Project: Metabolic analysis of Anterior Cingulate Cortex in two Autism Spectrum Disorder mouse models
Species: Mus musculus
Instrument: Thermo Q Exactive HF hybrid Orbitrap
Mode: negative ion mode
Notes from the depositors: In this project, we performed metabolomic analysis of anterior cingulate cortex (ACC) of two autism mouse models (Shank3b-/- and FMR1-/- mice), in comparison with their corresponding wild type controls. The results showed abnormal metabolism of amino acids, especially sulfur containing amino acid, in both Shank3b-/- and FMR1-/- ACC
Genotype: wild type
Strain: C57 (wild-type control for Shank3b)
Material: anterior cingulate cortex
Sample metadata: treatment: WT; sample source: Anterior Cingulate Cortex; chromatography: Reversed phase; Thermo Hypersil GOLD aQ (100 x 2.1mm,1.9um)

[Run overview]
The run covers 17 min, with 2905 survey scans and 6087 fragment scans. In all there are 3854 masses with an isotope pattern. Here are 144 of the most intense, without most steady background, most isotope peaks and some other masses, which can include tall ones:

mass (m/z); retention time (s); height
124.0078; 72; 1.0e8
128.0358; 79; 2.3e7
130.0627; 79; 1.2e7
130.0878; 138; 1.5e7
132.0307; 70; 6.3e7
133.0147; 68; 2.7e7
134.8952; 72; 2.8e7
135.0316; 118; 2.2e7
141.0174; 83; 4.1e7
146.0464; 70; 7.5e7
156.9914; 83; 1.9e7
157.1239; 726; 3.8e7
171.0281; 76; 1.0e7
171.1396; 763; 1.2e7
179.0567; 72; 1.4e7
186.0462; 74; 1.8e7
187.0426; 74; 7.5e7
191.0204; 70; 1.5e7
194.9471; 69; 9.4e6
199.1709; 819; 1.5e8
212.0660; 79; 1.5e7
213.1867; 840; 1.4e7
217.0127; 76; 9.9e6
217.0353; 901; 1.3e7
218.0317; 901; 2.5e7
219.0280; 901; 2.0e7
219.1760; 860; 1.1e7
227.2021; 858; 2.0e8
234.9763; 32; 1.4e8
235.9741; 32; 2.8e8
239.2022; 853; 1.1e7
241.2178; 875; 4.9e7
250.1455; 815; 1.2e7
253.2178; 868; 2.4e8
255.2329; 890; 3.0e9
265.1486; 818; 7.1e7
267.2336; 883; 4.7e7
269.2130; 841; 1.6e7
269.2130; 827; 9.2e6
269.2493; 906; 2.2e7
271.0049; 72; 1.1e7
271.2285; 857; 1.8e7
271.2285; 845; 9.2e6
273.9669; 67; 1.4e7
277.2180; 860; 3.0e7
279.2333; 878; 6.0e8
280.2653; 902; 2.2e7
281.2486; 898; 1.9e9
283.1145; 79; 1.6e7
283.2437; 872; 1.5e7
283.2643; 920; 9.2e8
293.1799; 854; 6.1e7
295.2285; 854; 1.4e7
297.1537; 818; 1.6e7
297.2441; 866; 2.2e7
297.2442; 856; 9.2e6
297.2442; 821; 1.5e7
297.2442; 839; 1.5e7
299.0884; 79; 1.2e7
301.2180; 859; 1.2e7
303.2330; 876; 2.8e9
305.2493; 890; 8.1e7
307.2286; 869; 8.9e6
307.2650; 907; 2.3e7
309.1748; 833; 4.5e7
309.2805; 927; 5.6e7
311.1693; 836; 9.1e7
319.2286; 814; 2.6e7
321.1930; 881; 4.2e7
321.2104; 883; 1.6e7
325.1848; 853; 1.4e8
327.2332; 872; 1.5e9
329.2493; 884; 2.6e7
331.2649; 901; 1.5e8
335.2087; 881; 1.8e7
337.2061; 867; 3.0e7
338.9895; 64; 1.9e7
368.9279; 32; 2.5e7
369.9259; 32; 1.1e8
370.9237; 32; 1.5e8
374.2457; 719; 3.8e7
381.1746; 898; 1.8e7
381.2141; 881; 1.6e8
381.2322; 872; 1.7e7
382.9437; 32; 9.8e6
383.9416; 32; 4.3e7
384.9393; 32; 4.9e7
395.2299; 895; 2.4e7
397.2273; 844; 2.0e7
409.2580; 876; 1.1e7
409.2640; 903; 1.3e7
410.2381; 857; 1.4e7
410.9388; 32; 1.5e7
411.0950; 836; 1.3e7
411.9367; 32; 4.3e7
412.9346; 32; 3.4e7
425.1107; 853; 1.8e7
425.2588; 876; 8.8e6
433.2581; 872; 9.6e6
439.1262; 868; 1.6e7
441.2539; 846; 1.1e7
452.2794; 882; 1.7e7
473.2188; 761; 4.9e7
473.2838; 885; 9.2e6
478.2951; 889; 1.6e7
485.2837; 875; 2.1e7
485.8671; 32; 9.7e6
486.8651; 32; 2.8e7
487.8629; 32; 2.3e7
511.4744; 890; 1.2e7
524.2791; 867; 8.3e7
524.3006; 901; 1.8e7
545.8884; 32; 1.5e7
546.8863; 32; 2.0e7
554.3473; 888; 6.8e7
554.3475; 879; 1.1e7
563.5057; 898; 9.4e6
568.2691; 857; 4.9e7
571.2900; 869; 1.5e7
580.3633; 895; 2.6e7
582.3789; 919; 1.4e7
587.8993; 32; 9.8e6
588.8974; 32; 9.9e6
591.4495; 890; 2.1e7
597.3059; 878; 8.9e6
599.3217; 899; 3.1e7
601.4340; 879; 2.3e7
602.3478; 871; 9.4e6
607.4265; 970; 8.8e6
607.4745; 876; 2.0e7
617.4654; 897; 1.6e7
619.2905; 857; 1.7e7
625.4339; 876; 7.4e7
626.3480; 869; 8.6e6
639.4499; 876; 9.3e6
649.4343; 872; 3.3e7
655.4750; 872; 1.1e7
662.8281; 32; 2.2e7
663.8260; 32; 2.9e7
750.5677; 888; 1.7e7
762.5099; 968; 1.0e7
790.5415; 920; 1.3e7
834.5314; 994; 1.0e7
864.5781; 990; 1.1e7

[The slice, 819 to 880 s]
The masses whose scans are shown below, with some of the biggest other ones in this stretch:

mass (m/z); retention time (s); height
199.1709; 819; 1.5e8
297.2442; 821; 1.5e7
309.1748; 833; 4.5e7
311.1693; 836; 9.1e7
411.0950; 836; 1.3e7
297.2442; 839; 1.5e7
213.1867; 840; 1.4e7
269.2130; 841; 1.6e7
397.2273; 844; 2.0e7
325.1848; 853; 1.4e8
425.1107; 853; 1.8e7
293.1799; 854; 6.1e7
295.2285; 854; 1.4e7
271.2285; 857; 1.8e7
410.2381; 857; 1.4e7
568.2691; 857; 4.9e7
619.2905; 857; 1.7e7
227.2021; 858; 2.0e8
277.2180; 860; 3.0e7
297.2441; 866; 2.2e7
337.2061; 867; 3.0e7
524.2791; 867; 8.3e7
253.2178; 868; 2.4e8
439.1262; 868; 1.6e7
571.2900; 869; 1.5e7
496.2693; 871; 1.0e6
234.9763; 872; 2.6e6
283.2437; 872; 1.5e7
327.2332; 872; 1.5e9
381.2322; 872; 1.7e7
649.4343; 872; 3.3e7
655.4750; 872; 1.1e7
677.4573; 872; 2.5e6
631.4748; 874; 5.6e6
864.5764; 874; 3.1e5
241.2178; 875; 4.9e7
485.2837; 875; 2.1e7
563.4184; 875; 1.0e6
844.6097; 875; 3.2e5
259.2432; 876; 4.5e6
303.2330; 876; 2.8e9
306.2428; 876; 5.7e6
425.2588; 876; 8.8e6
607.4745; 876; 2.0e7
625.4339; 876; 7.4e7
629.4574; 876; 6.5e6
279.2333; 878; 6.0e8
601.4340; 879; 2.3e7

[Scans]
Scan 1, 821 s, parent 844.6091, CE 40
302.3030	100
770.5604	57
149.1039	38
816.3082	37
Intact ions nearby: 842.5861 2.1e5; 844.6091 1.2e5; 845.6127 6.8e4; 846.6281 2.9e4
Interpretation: Ion formula probably C46H87NO10P-. Some main peaks are unassigned, so the spectrum may be mixed.

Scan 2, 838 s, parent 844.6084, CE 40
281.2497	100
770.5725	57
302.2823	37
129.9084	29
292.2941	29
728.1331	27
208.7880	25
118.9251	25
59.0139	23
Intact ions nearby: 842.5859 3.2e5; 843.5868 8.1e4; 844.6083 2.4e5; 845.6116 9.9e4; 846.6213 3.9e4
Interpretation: PC 18:1_18:1, C44H84NO8P, [M+CH3COO]-; phosphatidylcholine by its class-specific fragments. Double-bond positions are not determined.
Peak formulas, by exact mass: 770.5725 C43H81NO8P- loss of C3H6O2; 281.2497 C18H33O2-; 59.0139 C2H3O2-

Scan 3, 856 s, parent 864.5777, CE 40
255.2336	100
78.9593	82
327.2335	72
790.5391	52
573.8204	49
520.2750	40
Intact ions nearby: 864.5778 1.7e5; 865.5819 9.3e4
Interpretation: Lipid: PC 16:0_22:6 (C46H80NO8P, [M+CH3COO]-).
Peak formulas, by exact mass: 327.2335 C22H31O2-; 255.2336 C16H31O2-; 78.9593 O3P-

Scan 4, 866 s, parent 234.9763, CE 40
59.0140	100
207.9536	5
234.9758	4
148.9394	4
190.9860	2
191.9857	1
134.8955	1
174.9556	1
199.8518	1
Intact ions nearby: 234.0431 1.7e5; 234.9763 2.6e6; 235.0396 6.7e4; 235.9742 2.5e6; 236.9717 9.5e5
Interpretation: Tentative formulas, best first: C6H4ClN2O6- 0.09. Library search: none.

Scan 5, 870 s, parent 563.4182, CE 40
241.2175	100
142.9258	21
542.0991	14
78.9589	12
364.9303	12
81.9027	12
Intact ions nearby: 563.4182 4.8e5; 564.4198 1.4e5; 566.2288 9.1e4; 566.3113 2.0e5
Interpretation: Tentative formulas, best first: C30H59O9- 0.40. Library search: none.

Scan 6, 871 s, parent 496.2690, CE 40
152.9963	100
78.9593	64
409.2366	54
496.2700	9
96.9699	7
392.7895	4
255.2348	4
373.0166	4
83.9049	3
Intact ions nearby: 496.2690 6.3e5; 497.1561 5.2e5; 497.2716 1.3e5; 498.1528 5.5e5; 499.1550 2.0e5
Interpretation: LPS 16:0, C22H44NO9P, [M-H]- (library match). Branching and the place of the chain on the backbone are not determined.
Peak formulas, by exact mass: 496.2700 C22H43NO9P- (precursor); 409.2366 C19H38O7P- loss of C3H5NO2; 152.9963 C3H6O5P-; 96.9699 H2O4P-; 78.9593 O3P-

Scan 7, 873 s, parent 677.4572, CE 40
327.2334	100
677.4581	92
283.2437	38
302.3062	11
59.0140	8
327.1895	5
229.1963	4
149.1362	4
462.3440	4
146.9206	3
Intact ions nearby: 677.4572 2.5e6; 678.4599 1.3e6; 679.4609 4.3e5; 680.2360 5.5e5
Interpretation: A weak lead: PA O-36:6, C39H67O7P, [M-H]-. Confidence 0.56.
Peak formulas, by exact mass: 677.4581 C39H66O7P- (precursor); 327.2334 C22H31O2-; 283.2437 C21H31-; 229.1963 C17H25-; 59.0140 C2H3O2-

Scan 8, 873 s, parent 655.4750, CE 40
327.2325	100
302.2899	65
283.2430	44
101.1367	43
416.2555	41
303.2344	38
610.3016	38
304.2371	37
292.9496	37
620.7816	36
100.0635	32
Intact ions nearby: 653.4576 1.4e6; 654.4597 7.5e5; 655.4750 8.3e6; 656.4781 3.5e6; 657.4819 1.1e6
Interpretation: Ion formula probably C44H63O4-. A better scan would help confirm this. Some main peaks are unassigned, so the spectrum may be mixed.

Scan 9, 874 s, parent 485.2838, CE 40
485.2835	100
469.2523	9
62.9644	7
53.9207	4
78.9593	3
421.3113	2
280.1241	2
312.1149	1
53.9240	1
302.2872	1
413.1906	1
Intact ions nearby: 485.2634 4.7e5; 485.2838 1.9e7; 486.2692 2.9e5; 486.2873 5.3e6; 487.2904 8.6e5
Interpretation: [M-H]- of C29H43O4P; best candidate, uncertain: CC(C)(C)c1cc2c(c(C(C)(C)C)c1)OP(=O)(O)Oc1c(cc(C(C)(C)C)cc1C(C)(C)C)C2. Confidence 0.65.
Peak formulas, by exact mass: 485.2835 C29H42O4P- (precursor); 469.2523 C28H38O4P- loss of CH4; 413.1906 C24H30O4P- loss of C5H12; 280.1241 C15H21O3P-•; 78.9593 O3P-
Candidates for C29H43O4P [M-H]-, with the chance of each: CC(C)(C)c1cc2c(c(C(C)(C)C)c1)OP(=O)(O)Oc1c(cc(C(C)(C)C)cc1C(C)(C)C)C2 (0.65); not listed (0.35)

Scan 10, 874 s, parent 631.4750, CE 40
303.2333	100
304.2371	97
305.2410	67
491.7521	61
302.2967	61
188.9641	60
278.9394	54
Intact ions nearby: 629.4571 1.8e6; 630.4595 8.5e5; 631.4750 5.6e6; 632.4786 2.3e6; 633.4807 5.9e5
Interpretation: Ion formula probably C42H63O4-. A better scan would help confirm this.

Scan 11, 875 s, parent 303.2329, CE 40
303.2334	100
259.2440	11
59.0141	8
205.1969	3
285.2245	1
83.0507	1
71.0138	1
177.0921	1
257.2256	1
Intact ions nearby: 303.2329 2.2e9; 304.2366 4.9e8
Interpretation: Composition C20H31O2-; not identified further. Possibly formed in the source. Confidence 1.00.
Peak formulas, by exact mass: 303.2334 C20H31O2- (precursor); 259.2440 C19H31- loss of CO2; 205.1969 C15H25- loss of C5H6O2; 177.0921 C11H13O2- loss of C9H18; 83.0507 C5H7O-; 71.0138 C3H3O2-; 59.0141 C2H3O2-

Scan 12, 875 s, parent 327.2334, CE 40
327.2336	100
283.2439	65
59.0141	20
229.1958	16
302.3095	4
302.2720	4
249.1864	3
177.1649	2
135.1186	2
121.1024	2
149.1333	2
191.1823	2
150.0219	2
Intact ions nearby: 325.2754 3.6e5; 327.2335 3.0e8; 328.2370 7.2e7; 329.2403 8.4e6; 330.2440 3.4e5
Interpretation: Composition C22H31O2-; not identified further. Possibly formed in the source. Confidence 1.00.
Peak formulas, by exact mass: 327.2336 C22H31O2- (precursor); 283.2439 C21H31- loss of CO2; 249.1864 C16H25O2- loss of C6H6; 59.0141 C2H3O2-

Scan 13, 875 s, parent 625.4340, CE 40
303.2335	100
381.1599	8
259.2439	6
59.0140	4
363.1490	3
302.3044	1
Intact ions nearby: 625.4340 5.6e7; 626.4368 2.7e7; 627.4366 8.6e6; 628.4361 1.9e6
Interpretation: Tentative formulas, best first: C35H61O9- 0.88. Top candidate: [M-H]- of C35H62O9. If C35H61O9-: peaks explained: 303.2335 C20H31O2-, 259.2439 C19H31-. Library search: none.

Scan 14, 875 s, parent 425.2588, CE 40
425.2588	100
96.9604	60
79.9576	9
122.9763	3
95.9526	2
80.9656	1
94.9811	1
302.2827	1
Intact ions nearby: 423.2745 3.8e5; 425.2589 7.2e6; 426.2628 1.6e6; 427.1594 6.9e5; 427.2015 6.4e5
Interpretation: Tentatively 2-[2-(2-tetradecoxyethoxy)ethoxy]ethyl hydrogen sulfate, CCCCCCCCCCCCCCOCCOCCOCCOS(=O)(=O)O or a related isomer (C20H42O7S, [M-H]-). Confidence 0.51.
Peak formulas, by exact mass: 425.2588 C20H41O7S- (precursor); 122.9763 C2H3O4S-; 96.9604 HO4S-

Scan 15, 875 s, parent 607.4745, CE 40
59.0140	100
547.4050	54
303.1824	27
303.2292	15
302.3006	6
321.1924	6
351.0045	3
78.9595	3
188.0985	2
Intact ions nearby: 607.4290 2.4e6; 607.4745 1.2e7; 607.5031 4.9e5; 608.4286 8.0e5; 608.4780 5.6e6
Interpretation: Ion formula probably C40H63O4-. Confidence 0.79.
Peak formulas, by exact mass: 59.0140 C2H3O2-
Candidates for C20H32O2 [2M-H]-, with the chance of each: 2-Ketoepimanool, C=CC(C)(O)CCC1C(=C)CCC2C(C)(C)CC(=O)CC12C (0.09); CC1=CCCC(C)(O)C2C=C(C(C)C)CC(O2)C(C)=CCC1 (0.07); C=C1COC2CC1CCC(C)=CCCC(C)=CCCC2(C)O (0.04); not listed (0.80)

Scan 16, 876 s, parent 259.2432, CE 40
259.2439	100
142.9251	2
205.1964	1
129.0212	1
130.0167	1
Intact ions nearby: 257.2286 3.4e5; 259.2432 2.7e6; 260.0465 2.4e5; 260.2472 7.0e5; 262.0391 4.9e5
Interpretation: Elutes with scan 11, which has this ion among its fragments, so it may be a piece broken off in the ion source. Going by this scan only: Composition C19H31-; not identified further. Possibly formed in the source.

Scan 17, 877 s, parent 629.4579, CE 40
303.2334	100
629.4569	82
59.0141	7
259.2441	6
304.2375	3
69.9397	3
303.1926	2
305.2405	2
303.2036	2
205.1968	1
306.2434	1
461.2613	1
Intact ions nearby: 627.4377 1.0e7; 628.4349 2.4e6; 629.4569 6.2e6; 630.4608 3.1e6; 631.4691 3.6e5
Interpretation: Ion formula probably C40H62NaO4-. Another ion of the same compound would help confirm this. Confidence 0.77.
Peak formulas, by exact mass: 629.4569 C40H62NaO4- (precursor); 303.2334 C20H31O2-; 259.2441 C19H31-; 59.0141 C2H3O2-

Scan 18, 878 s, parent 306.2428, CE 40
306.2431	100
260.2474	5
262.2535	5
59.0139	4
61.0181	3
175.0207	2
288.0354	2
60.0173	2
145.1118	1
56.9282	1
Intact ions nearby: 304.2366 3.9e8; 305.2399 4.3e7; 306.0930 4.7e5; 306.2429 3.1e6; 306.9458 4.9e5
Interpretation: Neutral losses: CO2 to 262.2535. No confident formula. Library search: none.

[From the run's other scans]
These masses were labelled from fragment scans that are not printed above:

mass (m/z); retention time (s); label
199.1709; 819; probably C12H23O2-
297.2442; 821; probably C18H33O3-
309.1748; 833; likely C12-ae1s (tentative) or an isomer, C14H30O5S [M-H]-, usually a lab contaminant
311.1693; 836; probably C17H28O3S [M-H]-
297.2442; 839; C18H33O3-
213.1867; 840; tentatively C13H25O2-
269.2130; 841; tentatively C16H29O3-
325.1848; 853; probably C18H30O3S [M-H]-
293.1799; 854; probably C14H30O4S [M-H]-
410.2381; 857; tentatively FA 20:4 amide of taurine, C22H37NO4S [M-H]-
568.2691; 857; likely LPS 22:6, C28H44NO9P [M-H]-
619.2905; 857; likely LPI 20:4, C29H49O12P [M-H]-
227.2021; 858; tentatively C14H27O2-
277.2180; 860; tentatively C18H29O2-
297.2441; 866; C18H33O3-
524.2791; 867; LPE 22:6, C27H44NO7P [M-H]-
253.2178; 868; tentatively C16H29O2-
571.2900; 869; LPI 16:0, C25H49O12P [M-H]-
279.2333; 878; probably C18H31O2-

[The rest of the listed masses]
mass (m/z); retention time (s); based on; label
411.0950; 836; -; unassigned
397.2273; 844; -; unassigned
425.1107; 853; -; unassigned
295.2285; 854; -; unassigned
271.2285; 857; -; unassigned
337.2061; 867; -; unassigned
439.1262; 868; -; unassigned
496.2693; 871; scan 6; putatively LPS 16:0, C22H44NO9P [M-H]-
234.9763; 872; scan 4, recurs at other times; unassigned (perhaps background, or a peak's tail)
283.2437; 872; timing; probably an in-source fragment of the molecule that gives 327.2332 (C22H32O2)
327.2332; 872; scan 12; C22H31O2-, which with 655.4750 and 283.2437 fits [M-H]- of C22H32O2
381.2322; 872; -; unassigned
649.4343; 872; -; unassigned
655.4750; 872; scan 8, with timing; probably [2M-H]- of the molecule that gives 327.2332 (C22H32O2)
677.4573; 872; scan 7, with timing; tentatively PA O-36:6, C39H67O7P [M-H]-, though it may just be [2M+Na-2H]- of the molecule that gives 327.2332 (C22H32O2)
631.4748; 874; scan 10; tentatively C42H63O4-
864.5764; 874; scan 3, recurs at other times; PC 16:0_22:6, C46H80NO8P [M+CH3COO]- (perhaps background, or a peak's tail)
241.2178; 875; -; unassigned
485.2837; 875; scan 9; tentatively CC(C)(C)c1cc2c(c(C(C)(C)C)c1)OP(=O)(O)Oc1c(cc(C(C)(C)C)cc1C(C)(C)C)C2, C29H43O4P [M-H]-, usually a lab contaminant
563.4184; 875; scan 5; unassigned
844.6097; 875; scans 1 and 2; PC 18:1_18:1, C44H84NO8P [M+CH3COO]-
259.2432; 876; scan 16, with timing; C19H31-, probably an in-source fragment of the molecule that gives 303.2330 (C20H31O2-)
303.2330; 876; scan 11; C20H31O2-
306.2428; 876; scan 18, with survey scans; probably an isotope peak of 303.2330
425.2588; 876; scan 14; tentatively 2-[2-(2-tetradecoxyethoxy)ethoxy]ethyl hydrogen sulfate or an isomer, C20H42O7S [M-H]-, usually a lab contaminant
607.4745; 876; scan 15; tentatively C40H63O4-
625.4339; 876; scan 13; unassigned
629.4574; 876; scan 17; tentatively C40H62NaO4-
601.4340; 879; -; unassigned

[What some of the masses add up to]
- At 872 s, 3 masses probably come from one molecule, C22H32O2: 327.2332 [M-H]-, 655.4750 [2M-H]- and 283.2437 fragment.